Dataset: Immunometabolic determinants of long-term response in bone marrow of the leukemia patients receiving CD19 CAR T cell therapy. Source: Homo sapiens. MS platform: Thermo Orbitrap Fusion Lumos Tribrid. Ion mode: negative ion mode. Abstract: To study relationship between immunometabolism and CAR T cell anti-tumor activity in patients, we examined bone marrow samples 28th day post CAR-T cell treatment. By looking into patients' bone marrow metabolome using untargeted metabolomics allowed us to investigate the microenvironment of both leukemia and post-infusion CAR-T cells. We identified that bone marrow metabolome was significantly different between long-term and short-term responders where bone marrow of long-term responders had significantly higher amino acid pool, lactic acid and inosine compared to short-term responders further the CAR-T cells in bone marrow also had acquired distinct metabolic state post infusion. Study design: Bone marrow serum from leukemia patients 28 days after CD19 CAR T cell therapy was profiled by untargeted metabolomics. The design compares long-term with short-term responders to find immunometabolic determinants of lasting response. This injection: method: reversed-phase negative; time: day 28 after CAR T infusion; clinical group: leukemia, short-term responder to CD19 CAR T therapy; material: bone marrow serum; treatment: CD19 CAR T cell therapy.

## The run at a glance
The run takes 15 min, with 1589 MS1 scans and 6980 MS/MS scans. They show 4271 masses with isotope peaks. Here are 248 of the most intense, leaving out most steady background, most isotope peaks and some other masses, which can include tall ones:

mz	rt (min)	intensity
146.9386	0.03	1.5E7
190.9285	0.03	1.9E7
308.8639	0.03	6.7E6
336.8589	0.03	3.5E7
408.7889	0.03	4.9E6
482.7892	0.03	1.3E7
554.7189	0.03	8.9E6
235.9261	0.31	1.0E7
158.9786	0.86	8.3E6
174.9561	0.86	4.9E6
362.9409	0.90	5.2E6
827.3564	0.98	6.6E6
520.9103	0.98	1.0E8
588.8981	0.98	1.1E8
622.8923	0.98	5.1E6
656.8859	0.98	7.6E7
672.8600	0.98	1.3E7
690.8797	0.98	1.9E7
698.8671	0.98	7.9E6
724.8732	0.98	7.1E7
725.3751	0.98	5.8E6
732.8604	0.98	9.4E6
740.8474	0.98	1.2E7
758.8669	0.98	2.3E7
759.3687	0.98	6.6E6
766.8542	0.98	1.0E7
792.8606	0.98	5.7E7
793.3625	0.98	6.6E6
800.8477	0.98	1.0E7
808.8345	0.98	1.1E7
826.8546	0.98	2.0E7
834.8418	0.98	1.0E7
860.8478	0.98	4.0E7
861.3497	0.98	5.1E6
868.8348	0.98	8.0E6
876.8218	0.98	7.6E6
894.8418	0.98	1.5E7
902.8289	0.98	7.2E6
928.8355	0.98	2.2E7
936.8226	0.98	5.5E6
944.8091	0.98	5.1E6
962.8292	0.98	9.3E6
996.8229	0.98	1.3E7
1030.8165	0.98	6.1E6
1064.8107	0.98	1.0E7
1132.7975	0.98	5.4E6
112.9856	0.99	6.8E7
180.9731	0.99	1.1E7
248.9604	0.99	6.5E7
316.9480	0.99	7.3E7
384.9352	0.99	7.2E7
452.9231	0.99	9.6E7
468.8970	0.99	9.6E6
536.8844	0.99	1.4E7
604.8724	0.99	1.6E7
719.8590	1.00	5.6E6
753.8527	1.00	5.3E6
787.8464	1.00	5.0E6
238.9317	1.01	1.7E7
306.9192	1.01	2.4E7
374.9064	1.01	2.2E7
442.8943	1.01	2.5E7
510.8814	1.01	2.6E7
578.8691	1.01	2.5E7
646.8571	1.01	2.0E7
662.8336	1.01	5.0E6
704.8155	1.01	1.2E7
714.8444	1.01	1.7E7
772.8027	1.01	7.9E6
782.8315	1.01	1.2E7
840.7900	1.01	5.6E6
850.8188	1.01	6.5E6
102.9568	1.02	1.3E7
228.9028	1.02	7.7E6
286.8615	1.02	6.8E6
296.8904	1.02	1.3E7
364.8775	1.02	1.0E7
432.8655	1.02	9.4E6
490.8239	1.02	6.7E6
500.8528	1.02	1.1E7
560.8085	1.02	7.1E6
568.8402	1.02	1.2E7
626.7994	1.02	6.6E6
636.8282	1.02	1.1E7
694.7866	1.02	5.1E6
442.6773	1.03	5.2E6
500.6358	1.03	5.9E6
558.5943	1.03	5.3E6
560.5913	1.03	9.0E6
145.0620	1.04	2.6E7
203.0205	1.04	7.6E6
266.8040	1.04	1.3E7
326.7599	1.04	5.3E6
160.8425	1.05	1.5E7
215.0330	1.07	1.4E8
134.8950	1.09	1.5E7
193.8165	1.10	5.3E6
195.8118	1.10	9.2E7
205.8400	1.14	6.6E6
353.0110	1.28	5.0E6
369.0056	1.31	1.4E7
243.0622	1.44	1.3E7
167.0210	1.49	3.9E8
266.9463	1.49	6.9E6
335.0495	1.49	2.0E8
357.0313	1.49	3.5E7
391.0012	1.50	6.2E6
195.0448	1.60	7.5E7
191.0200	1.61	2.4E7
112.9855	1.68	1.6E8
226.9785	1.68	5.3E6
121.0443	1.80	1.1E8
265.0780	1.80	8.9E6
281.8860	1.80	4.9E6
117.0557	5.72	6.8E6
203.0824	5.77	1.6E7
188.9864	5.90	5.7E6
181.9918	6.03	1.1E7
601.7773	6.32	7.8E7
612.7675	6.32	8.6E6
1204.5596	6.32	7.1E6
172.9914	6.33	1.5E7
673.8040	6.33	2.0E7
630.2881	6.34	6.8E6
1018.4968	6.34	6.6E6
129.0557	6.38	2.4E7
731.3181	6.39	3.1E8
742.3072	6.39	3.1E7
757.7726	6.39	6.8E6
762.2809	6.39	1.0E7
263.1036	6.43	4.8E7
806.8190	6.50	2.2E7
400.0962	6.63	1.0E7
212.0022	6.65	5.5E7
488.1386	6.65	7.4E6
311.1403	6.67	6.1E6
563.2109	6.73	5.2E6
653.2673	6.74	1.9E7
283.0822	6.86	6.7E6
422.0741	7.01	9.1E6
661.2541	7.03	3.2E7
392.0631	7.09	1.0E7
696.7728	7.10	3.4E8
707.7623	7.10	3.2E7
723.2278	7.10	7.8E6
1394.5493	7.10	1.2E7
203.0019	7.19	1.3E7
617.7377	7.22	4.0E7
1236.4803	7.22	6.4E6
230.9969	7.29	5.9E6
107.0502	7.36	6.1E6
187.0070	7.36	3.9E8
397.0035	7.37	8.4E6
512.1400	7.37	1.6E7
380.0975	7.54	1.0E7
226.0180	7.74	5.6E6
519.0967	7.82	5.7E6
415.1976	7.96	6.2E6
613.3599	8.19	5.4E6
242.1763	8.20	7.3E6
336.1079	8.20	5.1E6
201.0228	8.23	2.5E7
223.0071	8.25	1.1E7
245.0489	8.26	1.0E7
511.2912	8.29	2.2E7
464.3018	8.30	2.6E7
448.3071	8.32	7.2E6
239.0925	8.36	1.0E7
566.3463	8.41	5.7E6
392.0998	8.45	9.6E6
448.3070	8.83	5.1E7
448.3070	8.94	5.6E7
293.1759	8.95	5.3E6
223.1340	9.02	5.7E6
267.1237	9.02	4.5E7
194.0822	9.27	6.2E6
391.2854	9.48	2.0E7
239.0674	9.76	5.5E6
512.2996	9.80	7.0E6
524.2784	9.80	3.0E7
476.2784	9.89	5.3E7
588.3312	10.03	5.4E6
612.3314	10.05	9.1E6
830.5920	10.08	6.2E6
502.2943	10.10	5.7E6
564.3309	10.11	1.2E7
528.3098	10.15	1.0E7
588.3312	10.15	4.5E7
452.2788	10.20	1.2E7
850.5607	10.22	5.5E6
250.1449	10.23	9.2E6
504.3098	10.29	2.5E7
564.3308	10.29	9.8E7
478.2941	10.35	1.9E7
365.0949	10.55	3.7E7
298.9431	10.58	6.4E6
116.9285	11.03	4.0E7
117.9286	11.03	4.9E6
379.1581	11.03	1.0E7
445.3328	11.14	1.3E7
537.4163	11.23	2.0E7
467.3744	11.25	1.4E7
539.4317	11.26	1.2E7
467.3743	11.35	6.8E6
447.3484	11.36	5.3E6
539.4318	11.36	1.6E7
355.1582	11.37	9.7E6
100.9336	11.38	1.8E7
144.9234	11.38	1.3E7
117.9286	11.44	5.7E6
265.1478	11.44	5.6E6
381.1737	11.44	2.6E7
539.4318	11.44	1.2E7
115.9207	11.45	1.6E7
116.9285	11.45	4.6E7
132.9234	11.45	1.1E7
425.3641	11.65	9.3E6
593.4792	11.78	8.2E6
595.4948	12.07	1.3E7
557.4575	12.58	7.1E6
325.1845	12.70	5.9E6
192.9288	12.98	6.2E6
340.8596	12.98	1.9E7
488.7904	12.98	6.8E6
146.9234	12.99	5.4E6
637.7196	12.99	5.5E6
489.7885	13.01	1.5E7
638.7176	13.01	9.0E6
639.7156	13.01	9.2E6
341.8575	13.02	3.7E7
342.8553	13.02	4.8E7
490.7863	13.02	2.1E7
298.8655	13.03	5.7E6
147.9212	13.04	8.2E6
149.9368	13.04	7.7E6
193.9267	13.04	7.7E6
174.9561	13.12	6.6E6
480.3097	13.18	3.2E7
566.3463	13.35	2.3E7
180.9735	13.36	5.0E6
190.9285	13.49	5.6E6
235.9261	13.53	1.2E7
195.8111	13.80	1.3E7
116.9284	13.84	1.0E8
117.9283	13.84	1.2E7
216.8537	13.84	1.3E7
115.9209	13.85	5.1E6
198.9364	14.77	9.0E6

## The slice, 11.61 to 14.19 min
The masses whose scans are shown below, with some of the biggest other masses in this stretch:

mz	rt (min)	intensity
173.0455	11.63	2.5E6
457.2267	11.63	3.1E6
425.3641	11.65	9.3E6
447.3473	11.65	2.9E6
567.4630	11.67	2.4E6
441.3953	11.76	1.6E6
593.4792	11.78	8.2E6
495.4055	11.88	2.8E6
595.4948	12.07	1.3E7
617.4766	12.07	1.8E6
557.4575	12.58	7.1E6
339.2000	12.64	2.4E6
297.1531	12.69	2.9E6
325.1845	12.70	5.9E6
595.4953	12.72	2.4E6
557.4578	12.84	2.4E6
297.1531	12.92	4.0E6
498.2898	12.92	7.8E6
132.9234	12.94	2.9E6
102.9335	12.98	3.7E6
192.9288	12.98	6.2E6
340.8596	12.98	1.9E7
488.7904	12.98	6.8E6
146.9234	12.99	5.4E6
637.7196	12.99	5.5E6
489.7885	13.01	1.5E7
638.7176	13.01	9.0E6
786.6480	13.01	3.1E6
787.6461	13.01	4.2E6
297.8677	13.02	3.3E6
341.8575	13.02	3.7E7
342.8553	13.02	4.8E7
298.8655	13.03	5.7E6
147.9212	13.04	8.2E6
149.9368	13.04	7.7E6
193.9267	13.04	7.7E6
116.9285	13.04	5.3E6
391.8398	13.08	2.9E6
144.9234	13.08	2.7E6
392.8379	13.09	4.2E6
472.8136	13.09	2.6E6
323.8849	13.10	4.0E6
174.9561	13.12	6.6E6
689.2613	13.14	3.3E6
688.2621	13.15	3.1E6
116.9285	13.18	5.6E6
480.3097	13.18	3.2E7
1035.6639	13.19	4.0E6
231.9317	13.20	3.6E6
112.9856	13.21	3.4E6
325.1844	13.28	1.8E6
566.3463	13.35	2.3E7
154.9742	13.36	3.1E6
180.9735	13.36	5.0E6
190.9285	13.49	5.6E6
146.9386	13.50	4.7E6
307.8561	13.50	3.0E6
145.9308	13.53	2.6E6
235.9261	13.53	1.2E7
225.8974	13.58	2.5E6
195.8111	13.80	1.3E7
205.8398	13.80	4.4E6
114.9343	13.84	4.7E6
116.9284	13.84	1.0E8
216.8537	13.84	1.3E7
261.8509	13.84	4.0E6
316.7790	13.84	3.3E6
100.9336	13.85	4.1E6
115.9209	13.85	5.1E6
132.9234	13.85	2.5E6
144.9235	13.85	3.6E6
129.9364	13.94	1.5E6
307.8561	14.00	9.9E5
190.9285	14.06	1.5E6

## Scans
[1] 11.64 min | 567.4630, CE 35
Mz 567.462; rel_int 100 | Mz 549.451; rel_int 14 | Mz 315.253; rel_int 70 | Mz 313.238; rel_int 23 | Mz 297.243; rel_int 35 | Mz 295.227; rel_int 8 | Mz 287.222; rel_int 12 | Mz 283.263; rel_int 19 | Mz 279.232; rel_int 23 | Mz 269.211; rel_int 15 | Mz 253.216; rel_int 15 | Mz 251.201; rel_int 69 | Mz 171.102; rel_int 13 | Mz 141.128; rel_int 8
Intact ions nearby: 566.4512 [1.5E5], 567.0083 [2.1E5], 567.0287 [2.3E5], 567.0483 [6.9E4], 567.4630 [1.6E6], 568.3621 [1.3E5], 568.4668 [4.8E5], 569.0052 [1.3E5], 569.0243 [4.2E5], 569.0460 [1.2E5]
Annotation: Ion C34H63O6-, likely [M-H]- of C34H64O6; structure open. (p = 0.96).
Peaks:
- m/z 567.462 C34H63O6- (precursor)
- m/z 549.451 C34H61O5- loss of H2O
- m/z 315.253 C18H35O4-
- m/z 313.238 C18H33O4-
- m/z 297.243 C18H33O3-
- m/z 295.227 C18H31O3-
- m/z 287.222 C16H31O4-
- m/z 283.263 C18H35O2-
- m/z 279.232 C18H31O2-
- m/z 269.211 C16H29O3-
- m/z 253.216 C16H29O2-
- m/z 251.201 C16H27O2-
- m/z 171.102 C9H15O3-
- m/z 141.128 C9H17O-

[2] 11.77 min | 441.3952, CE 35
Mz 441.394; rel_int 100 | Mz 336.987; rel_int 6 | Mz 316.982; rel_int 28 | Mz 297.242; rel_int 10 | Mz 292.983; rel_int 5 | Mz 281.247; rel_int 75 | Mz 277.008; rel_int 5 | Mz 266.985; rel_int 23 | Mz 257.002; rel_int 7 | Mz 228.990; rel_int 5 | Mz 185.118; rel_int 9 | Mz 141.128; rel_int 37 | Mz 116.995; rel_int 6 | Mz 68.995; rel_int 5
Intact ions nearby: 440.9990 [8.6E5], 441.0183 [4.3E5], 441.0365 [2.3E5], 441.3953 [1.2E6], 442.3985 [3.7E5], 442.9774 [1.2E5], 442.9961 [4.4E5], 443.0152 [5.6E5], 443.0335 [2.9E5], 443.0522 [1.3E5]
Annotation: Ion C27H53O4-, likely [M-H]- of C27H54O4; structure open. (p = 0.94). Likely class: Fatty Acyls.
Peaks:
- m/z 441.394 C27H53O4- (precursor)
- m/z 297.242 C18H33O3-
- m/z 281.247 C18H33O2-
- m/z 185.118 C10H17O3-
- m/z 141.128 C9H17O-

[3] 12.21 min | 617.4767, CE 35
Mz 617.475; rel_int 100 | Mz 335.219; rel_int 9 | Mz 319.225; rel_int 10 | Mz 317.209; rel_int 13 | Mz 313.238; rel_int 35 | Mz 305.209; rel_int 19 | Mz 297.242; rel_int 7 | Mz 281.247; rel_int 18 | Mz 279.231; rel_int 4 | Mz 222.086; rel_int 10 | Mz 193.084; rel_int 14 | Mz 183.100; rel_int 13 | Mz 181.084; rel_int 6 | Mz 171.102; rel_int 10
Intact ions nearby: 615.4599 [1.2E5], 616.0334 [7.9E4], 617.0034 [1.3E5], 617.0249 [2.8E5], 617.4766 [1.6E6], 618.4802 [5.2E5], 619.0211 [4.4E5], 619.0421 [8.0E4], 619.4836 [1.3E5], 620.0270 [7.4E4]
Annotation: Ion C36H66NaO6-, likely [M+Na-2H]- of C36H68O6; structure open. (p = 0.91). Likely class: Fatty Acyls. Another ion of the same compound would help confirm this.
Peaks:
- m/z 617.475 C36H66NaO6- (precursor)
- m/z 335.219 C18H32NaO4-
- m/z 319.225 C18H32NaO3-
- m/z 313.238 C18H33O4-
- m/z 305.209 C17H30NaO3-
- m/z 297.242 C18H33O3-
- m/z 281.247 C18H33O2-
- m/z 279.231 C18H31O2-
- m/z 193.084 C9H14NaO3-
- m/z 183.100 C8H16NaO3-
- m/z 181.084 C8H14NaO3-
- m/z 171.102 C9H15O3-

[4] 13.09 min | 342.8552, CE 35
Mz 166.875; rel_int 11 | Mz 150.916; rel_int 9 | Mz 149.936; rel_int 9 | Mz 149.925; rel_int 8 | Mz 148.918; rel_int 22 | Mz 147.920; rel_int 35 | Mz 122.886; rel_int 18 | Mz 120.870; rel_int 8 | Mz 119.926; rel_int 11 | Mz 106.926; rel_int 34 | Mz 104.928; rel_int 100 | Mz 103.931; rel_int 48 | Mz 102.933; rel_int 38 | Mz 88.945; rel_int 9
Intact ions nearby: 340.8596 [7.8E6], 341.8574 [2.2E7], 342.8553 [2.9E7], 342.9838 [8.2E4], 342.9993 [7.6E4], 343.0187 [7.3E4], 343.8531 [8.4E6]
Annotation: Reads as inorganic or metal-containing ion. (p = 0.80)

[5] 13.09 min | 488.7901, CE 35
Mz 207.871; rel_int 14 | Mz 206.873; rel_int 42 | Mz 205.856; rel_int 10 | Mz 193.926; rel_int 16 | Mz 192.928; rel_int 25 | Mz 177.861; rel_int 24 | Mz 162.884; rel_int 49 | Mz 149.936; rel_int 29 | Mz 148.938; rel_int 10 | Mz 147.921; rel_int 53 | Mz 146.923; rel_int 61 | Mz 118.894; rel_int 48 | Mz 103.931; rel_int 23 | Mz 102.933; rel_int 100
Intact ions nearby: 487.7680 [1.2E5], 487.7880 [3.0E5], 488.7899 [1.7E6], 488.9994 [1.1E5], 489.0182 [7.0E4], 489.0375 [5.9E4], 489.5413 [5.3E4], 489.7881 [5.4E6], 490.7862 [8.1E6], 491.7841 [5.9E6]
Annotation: Reads as inorganic or metal-containing ion. (p = 0.80)

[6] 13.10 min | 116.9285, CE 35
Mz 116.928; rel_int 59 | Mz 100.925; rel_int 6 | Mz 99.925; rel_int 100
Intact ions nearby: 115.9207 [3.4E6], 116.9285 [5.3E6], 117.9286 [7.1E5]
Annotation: Reads as inorganic or metal-containing ion. This scan alone may not settle the call. (p = 0.78)

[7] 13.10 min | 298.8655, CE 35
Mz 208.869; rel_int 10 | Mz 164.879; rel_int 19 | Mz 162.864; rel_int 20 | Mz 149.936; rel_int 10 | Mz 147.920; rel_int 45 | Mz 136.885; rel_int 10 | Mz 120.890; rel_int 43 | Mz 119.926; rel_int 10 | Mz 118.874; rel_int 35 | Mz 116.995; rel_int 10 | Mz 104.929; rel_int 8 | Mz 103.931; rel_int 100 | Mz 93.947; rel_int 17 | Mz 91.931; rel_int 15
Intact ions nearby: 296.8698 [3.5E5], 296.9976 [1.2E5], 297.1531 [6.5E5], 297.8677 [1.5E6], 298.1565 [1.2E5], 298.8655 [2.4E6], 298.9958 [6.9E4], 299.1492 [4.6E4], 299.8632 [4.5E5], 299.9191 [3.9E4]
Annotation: Reads as inorganic or metal-containing ion. (p = 0.80)

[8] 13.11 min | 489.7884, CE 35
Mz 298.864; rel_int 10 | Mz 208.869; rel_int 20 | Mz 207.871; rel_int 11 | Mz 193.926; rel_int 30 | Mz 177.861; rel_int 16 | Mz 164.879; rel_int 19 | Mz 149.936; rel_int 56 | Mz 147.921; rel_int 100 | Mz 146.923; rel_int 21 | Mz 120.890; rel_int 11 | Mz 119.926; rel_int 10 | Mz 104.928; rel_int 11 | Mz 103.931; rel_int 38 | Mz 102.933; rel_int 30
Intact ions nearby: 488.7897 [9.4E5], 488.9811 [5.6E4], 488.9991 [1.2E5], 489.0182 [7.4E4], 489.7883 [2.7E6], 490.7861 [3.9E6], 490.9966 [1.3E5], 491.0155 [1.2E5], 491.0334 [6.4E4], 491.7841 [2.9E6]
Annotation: Reads as inorganic or metal-containing ion. (p = 0.80)

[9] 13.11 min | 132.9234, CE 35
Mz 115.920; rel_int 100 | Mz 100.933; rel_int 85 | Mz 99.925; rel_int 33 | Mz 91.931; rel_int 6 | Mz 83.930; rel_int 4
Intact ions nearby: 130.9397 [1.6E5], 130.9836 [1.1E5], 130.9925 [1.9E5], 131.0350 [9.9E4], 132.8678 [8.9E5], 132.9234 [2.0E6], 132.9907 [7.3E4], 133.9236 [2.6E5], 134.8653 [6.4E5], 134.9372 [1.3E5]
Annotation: Reads as inorganic or metal-containing ion. (p = 0.80)

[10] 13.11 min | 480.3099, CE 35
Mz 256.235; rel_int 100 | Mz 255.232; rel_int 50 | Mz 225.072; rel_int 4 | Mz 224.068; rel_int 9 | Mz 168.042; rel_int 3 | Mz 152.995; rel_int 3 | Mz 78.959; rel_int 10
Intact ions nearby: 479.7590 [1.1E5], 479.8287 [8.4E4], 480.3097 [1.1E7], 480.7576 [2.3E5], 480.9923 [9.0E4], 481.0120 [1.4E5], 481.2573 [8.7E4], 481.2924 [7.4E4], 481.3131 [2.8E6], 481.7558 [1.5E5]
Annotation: The ion is C23H47NO7P-. Much of the strong signal is not assigned to this ion.

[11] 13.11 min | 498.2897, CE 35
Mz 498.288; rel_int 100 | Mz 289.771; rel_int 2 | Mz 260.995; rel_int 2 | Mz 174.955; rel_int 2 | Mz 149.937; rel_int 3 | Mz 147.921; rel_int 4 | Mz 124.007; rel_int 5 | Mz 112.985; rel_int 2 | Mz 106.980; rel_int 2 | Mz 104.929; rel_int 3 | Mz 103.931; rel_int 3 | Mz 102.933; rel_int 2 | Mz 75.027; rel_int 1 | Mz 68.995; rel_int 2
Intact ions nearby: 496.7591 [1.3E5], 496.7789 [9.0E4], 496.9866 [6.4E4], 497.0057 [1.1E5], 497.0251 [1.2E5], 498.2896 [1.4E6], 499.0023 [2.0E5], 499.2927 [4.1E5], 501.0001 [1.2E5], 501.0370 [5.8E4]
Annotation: [M-H]- of C26H45NO6S; a weak lead is Taurodeoxycholic acid, CC(CCC(=O)NCCS(=O)(=O)O)C1CCC2C3CCC4CC(O)CCC4(C)C3CC(O)C12C or something close to it.

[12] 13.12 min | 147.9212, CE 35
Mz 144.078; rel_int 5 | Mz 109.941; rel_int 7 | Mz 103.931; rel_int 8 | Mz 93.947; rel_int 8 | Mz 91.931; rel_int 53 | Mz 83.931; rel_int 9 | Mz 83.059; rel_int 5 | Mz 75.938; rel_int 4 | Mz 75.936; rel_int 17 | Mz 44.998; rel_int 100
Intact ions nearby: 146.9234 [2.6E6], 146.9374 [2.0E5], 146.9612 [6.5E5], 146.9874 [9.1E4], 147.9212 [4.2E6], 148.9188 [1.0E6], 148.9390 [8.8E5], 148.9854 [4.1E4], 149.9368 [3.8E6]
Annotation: Reads as inorganic or metal-containing ion. (p = 0.80)

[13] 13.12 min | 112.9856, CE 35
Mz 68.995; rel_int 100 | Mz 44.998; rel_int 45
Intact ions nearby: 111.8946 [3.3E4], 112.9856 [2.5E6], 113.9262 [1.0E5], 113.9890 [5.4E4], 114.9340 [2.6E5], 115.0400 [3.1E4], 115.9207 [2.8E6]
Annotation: Likely Trifluoroacetic acid, O=C(O)C(F)(F)F (C2HF3O2, [M-H]-). (p = 0.81). Likely class: Carboxylic acids and derivatives.
Peaks:
- m/z 68.995 CF3- loss of CO2
Possible structures for C2HF3O2 [M-H]- (probability):
- Trifluoroacetic acid, O=C(O)C(F)(F)F 81%
- other 19%

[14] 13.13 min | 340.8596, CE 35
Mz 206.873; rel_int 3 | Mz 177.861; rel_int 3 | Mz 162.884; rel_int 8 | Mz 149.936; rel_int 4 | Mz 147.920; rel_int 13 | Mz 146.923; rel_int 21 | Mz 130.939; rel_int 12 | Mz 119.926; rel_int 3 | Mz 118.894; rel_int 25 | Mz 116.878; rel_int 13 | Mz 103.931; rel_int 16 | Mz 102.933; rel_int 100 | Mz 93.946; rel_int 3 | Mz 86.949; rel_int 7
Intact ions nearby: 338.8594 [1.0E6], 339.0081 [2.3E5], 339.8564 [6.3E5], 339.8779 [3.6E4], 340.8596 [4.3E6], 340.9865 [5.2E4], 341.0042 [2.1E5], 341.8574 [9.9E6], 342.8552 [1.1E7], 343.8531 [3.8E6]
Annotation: Reads as inorganic or metal-containing ion. (p = 0.80)

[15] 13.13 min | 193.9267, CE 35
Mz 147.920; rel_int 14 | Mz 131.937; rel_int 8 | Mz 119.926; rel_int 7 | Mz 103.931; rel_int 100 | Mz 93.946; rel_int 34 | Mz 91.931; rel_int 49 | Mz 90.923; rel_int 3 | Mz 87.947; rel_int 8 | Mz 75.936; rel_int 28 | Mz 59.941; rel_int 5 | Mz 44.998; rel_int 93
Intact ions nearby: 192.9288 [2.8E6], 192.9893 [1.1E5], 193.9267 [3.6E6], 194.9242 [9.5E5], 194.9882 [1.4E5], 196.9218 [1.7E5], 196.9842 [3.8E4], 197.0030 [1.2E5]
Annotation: Reads as inorganic or metal-containing ion. (p = 0.80)

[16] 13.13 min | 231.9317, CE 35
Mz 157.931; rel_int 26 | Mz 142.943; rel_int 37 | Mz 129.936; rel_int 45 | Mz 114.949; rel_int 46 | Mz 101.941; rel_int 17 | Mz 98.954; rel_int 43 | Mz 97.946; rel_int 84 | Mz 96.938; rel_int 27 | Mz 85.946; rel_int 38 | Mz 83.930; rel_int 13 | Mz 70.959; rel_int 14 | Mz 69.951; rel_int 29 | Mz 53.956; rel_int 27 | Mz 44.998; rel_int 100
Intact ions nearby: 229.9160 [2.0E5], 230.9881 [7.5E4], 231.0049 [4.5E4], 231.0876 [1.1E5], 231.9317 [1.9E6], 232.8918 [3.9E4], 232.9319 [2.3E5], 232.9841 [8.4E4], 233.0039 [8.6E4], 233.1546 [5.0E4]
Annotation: Reads as inorganic or metal-containing ion. (p = 0.80)

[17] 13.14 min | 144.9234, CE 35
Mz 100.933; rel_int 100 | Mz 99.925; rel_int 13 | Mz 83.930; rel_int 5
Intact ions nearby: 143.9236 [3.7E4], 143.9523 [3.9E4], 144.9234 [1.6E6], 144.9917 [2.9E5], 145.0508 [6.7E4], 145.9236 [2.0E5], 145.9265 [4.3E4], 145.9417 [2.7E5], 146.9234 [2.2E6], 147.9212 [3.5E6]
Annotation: Reads as inorganic or metal-containing ion. (p = 0.80)

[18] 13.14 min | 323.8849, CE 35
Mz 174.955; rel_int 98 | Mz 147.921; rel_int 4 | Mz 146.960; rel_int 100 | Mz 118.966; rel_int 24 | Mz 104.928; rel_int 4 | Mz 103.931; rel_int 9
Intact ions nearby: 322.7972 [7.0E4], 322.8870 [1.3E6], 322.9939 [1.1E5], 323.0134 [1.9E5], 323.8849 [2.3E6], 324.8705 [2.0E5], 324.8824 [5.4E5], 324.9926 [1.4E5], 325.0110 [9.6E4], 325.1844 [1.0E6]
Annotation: Reads as inorganic or metal-containing ion. (p = 0.80)

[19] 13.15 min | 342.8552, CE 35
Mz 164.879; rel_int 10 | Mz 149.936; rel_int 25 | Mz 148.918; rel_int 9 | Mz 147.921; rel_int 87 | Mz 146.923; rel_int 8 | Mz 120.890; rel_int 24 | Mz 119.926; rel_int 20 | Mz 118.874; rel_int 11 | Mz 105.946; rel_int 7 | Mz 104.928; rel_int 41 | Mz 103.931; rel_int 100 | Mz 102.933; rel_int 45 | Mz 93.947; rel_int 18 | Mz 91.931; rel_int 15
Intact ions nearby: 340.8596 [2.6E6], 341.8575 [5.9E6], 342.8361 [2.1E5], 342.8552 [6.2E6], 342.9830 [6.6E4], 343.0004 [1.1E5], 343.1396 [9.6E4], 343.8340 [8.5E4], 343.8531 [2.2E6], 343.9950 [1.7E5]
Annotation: Reads as inorganic or metal-containing ion. (p = 0.80)

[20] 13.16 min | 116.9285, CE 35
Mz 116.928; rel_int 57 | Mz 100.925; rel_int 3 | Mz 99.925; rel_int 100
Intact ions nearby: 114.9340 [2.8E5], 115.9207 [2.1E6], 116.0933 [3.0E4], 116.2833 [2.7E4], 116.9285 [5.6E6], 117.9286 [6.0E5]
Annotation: Reads as inorganic or metal-containing ion. This scan alone may not settle the call. (p = 0.78)

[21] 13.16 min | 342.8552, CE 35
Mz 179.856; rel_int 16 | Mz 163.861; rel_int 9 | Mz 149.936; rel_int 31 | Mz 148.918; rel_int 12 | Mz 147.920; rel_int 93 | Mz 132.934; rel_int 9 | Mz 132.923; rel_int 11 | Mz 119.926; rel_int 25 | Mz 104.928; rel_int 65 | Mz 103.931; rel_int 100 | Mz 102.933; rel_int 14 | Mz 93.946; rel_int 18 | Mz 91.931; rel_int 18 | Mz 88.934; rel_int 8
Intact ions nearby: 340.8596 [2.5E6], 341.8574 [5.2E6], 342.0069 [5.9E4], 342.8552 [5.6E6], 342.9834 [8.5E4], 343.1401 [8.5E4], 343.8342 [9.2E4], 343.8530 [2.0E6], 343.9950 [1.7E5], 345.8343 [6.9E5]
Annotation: Reads as inorganic or metal-containing ion. (p = 0.80)

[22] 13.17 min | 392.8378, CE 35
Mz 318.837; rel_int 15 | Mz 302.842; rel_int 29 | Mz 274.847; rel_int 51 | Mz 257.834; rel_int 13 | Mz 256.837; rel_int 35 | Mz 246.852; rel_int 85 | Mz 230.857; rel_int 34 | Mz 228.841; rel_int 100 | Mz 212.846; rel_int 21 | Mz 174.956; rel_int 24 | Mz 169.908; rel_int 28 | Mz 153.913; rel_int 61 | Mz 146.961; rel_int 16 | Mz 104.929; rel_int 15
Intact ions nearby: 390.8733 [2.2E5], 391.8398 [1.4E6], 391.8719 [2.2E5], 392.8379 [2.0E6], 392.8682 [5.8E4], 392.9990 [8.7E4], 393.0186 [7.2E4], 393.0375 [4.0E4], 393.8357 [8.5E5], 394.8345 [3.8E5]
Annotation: Reads as inorganic or metal-containing ion. (p = 0.80)

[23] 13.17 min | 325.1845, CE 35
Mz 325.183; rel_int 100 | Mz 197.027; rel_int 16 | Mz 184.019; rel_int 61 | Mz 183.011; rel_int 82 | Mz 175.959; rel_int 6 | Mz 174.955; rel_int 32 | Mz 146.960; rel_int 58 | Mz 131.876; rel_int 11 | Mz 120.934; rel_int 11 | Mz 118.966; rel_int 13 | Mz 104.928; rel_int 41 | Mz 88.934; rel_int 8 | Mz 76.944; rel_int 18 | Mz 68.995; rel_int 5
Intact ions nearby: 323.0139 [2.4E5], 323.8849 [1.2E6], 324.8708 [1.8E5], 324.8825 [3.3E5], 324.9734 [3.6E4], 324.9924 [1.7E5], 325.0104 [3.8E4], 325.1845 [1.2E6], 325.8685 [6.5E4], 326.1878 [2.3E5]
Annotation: Ion C18H29O3S-, likely [M-H]- of C18H30O3S; structure open.

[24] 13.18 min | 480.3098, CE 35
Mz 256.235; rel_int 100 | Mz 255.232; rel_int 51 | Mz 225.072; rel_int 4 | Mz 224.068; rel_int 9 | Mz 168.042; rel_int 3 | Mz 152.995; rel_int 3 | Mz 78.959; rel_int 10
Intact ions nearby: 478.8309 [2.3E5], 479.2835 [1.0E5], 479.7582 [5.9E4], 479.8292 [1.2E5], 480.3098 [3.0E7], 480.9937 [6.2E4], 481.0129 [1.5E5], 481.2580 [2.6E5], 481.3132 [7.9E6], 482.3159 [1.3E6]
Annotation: The ion is C23H47NO7P-. Much of the strong signal is not assigned to this ion.

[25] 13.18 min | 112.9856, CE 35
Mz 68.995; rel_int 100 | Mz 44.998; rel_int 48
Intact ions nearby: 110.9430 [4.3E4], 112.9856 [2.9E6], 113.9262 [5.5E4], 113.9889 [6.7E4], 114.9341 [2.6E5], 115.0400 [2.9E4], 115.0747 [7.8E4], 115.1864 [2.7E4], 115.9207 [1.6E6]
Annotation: Likely Trifluoroacetic acid, O=C(O)C(F)(F)F (C2HF3O2, [M-H]-). (p = 0.81). Likely class: Carboxylic acids and derivatives.
Peaks:
- m/z 68.995 CF3- loss of CO2
Possible structures for C2HF3O2 [M-H]- (probability):
- Trifluoroacetic acid, O=C(O)C(F)(F)F 81%
- other 19%

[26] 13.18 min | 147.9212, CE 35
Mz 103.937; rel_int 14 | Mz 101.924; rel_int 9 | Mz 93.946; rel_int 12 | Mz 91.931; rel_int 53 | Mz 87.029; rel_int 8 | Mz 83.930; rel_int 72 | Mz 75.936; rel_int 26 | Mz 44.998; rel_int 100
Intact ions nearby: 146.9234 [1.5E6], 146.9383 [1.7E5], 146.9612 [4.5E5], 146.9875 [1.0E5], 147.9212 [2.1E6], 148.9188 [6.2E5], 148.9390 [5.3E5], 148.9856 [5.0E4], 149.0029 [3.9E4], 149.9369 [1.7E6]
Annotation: Reads as inorganic or metal-containing ion. (p = 0.80)

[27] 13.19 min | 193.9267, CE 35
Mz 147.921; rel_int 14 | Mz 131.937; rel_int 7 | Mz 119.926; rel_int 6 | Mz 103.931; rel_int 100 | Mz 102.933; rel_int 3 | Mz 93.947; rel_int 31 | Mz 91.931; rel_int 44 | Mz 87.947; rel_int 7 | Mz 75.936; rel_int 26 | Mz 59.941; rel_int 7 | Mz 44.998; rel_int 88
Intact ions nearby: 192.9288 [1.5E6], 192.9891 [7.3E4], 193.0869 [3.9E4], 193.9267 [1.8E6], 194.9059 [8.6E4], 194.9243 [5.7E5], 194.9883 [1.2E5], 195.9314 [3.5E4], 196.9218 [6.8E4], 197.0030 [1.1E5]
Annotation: Reads as inorganic or metal-containing ion. (p = 0.80)

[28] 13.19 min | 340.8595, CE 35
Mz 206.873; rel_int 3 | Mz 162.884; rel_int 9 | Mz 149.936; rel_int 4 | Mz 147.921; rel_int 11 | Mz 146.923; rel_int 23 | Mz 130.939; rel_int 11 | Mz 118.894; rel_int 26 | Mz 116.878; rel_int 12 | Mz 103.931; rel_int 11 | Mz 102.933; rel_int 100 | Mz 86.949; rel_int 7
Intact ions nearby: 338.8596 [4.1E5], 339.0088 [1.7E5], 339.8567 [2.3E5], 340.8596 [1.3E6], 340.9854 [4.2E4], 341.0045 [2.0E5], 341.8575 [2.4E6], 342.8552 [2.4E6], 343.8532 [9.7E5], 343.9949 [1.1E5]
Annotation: Reads as inorganic or metal-containing ion. (p = 0.80)

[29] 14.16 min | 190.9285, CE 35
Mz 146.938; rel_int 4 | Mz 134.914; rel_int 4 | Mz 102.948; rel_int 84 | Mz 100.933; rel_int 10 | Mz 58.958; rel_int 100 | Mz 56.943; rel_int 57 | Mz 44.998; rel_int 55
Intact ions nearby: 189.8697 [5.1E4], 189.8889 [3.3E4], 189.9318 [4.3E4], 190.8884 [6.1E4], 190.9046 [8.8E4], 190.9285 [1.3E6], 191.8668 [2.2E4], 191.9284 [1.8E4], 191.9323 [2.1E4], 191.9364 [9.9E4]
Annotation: Reads as inorganic or metal-containing ion. (p = 0.80)

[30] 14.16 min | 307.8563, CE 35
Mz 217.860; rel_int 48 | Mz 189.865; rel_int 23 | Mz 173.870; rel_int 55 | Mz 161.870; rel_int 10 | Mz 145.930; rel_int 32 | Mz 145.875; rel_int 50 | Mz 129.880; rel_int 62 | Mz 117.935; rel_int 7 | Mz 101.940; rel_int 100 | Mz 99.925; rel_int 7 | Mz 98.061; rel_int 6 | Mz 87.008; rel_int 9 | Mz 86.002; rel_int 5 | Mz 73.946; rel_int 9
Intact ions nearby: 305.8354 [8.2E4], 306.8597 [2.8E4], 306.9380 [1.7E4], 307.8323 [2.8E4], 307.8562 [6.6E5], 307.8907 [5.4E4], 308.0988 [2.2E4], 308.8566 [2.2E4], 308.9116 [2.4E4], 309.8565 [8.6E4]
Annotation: Reads as inorganic or metal-containing ion. (p = 0.80)

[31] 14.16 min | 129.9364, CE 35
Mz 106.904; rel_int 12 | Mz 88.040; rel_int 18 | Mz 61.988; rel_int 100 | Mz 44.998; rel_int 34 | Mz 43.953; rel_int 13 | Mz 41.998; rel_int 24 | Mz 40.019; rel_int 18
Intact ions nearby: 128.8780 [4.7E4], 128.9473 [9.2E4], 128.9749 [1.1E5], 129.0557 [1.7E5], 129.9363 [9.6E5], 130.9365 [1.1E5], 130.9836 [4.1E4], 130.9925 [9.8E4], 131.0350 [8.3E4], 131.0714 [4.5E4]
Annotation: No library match. Formula: undetermined.

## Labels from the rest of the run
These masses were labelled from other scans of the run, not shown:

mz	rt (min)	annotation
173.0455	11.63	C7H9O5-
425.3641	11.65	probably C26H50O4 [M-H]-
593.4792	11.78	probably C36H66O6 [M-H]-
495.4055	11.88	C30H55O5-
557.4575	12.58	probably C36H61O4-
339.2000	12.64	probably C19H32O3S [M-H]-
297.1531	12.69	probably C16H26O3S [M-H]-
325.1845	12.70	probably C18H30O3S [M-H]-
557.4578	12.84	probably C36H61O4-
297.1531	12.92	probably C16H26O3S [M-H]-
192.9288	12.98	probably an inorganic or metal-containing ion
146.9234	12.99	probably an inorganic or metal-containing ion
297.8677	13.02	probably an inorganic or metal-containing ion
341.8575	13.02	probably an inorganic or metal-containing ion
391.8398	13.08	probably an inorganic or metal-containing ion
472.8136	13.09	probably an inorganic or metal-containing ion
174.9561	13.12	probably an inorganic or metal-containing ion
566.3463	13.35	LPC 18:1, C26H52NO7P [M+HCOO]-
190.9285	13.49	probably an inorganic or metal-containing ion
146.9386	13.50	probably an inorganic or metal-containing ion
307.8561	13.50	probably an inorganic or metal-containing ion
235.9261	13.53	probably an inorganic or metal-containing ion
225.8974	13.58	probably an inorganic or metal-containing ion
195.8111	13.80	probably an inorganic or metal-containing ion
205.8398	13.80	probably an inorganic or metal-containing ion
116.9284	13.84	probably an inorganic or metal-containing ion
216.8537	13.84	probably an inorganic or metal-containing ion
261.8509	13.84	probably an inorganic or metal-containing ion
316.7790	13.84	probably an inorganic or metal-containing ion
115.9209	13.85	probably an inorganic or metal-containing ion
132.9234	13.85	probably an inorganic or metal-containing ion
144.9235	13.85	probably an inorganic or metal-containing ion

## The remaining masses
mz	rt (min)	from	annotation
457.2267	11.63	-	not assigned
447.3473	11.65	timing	probably [M+Na-2H]- of the molecule that gives 425.3641 (C26H50O4)
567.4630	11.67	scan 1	probably C34H64O6 [M-H]-
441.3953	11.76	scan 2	probably C27H54O4 [M-H]-
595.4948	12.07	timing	probably [M-H]- of the molecule that gives 617.4766 (C36H68O6)
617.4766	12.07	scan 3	probably C36H68O6 [M+Na-2H]-
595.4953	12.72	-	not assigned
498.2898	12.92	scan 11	tentatively Taurodeoxycholic acid or an isomer, C26H45NO6S [M-H]-
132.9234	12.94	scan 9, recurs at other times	probably an inorganic or metal-containing ion (perhaps background, or a peak's tail)
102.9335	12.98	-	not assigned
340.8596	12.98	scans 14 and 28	probably an inorganic or metal-containing ion
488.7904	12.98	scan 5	probably an inorganic or metal-containing ion
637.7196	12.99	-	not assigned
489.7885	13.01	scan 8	probably an inorganic or metal-containing ion
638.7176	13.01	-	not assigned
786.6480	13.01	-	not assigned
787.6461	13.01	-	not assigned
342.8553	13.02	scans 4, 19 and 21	probably an inorganic or metal-containing ion
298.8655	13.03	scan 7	probably an inorganic or metal-containing ion
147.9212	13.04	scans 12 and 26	probably an inorganic or metal-containing ion
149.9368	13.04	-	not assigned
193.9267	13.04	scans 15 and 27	probably an inorganic or metal-containing ion
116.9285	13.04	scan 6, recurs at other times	probably an inorganic or metal-containing ion (perhaps background, or a peak's tail)
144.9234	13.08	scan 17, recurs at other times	probably an inorganic or metal-containing ion (perhaps background, or a peak's tail)
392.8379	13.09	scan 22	probably an inorganic or metal-containing ion
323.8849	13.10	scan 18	probably an inorganic or metal-containing ion
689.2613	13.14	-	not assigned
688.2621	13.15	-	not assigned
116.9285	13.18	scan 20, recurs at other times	probably an inorganic or metal-containing ion (perhaps background, or a peak's tail)
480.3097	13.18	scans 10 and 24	probably C23H47NO7P- (the spectrum may be mixed)
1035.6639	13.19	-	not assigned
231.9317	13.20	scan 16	probably an inorganic or metal-containing ion
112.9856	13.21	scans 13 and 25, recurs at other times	likely Trifluoroacetic acid, C2HF3O2 [M-H]-, usually a lab contaminant (perhaps background, or a peak's tail)
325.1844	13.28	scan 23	probably C18H30O3S [M-H]-
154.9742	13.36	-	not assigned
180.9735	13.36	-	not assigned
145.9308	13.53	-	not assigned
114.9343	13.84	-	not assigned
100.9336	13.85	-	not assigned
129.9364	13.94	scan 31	not assigned
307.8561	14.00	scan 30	probably an inorganic or metal-containing ion
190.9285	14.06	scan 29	probably an inorganic or metal-containing ion

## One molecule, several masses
- At 11.65 min, 2 masses probably come from one molecule, C26H50O4: 425.3641 [M-H]- and 447.3473 [M+Na-2H]-.
- At 12.07 min, 2 masses probably come from one molecule, C36H68O6: 617.4766 [M+Na-2H]- and 595.4948 [M-H]-.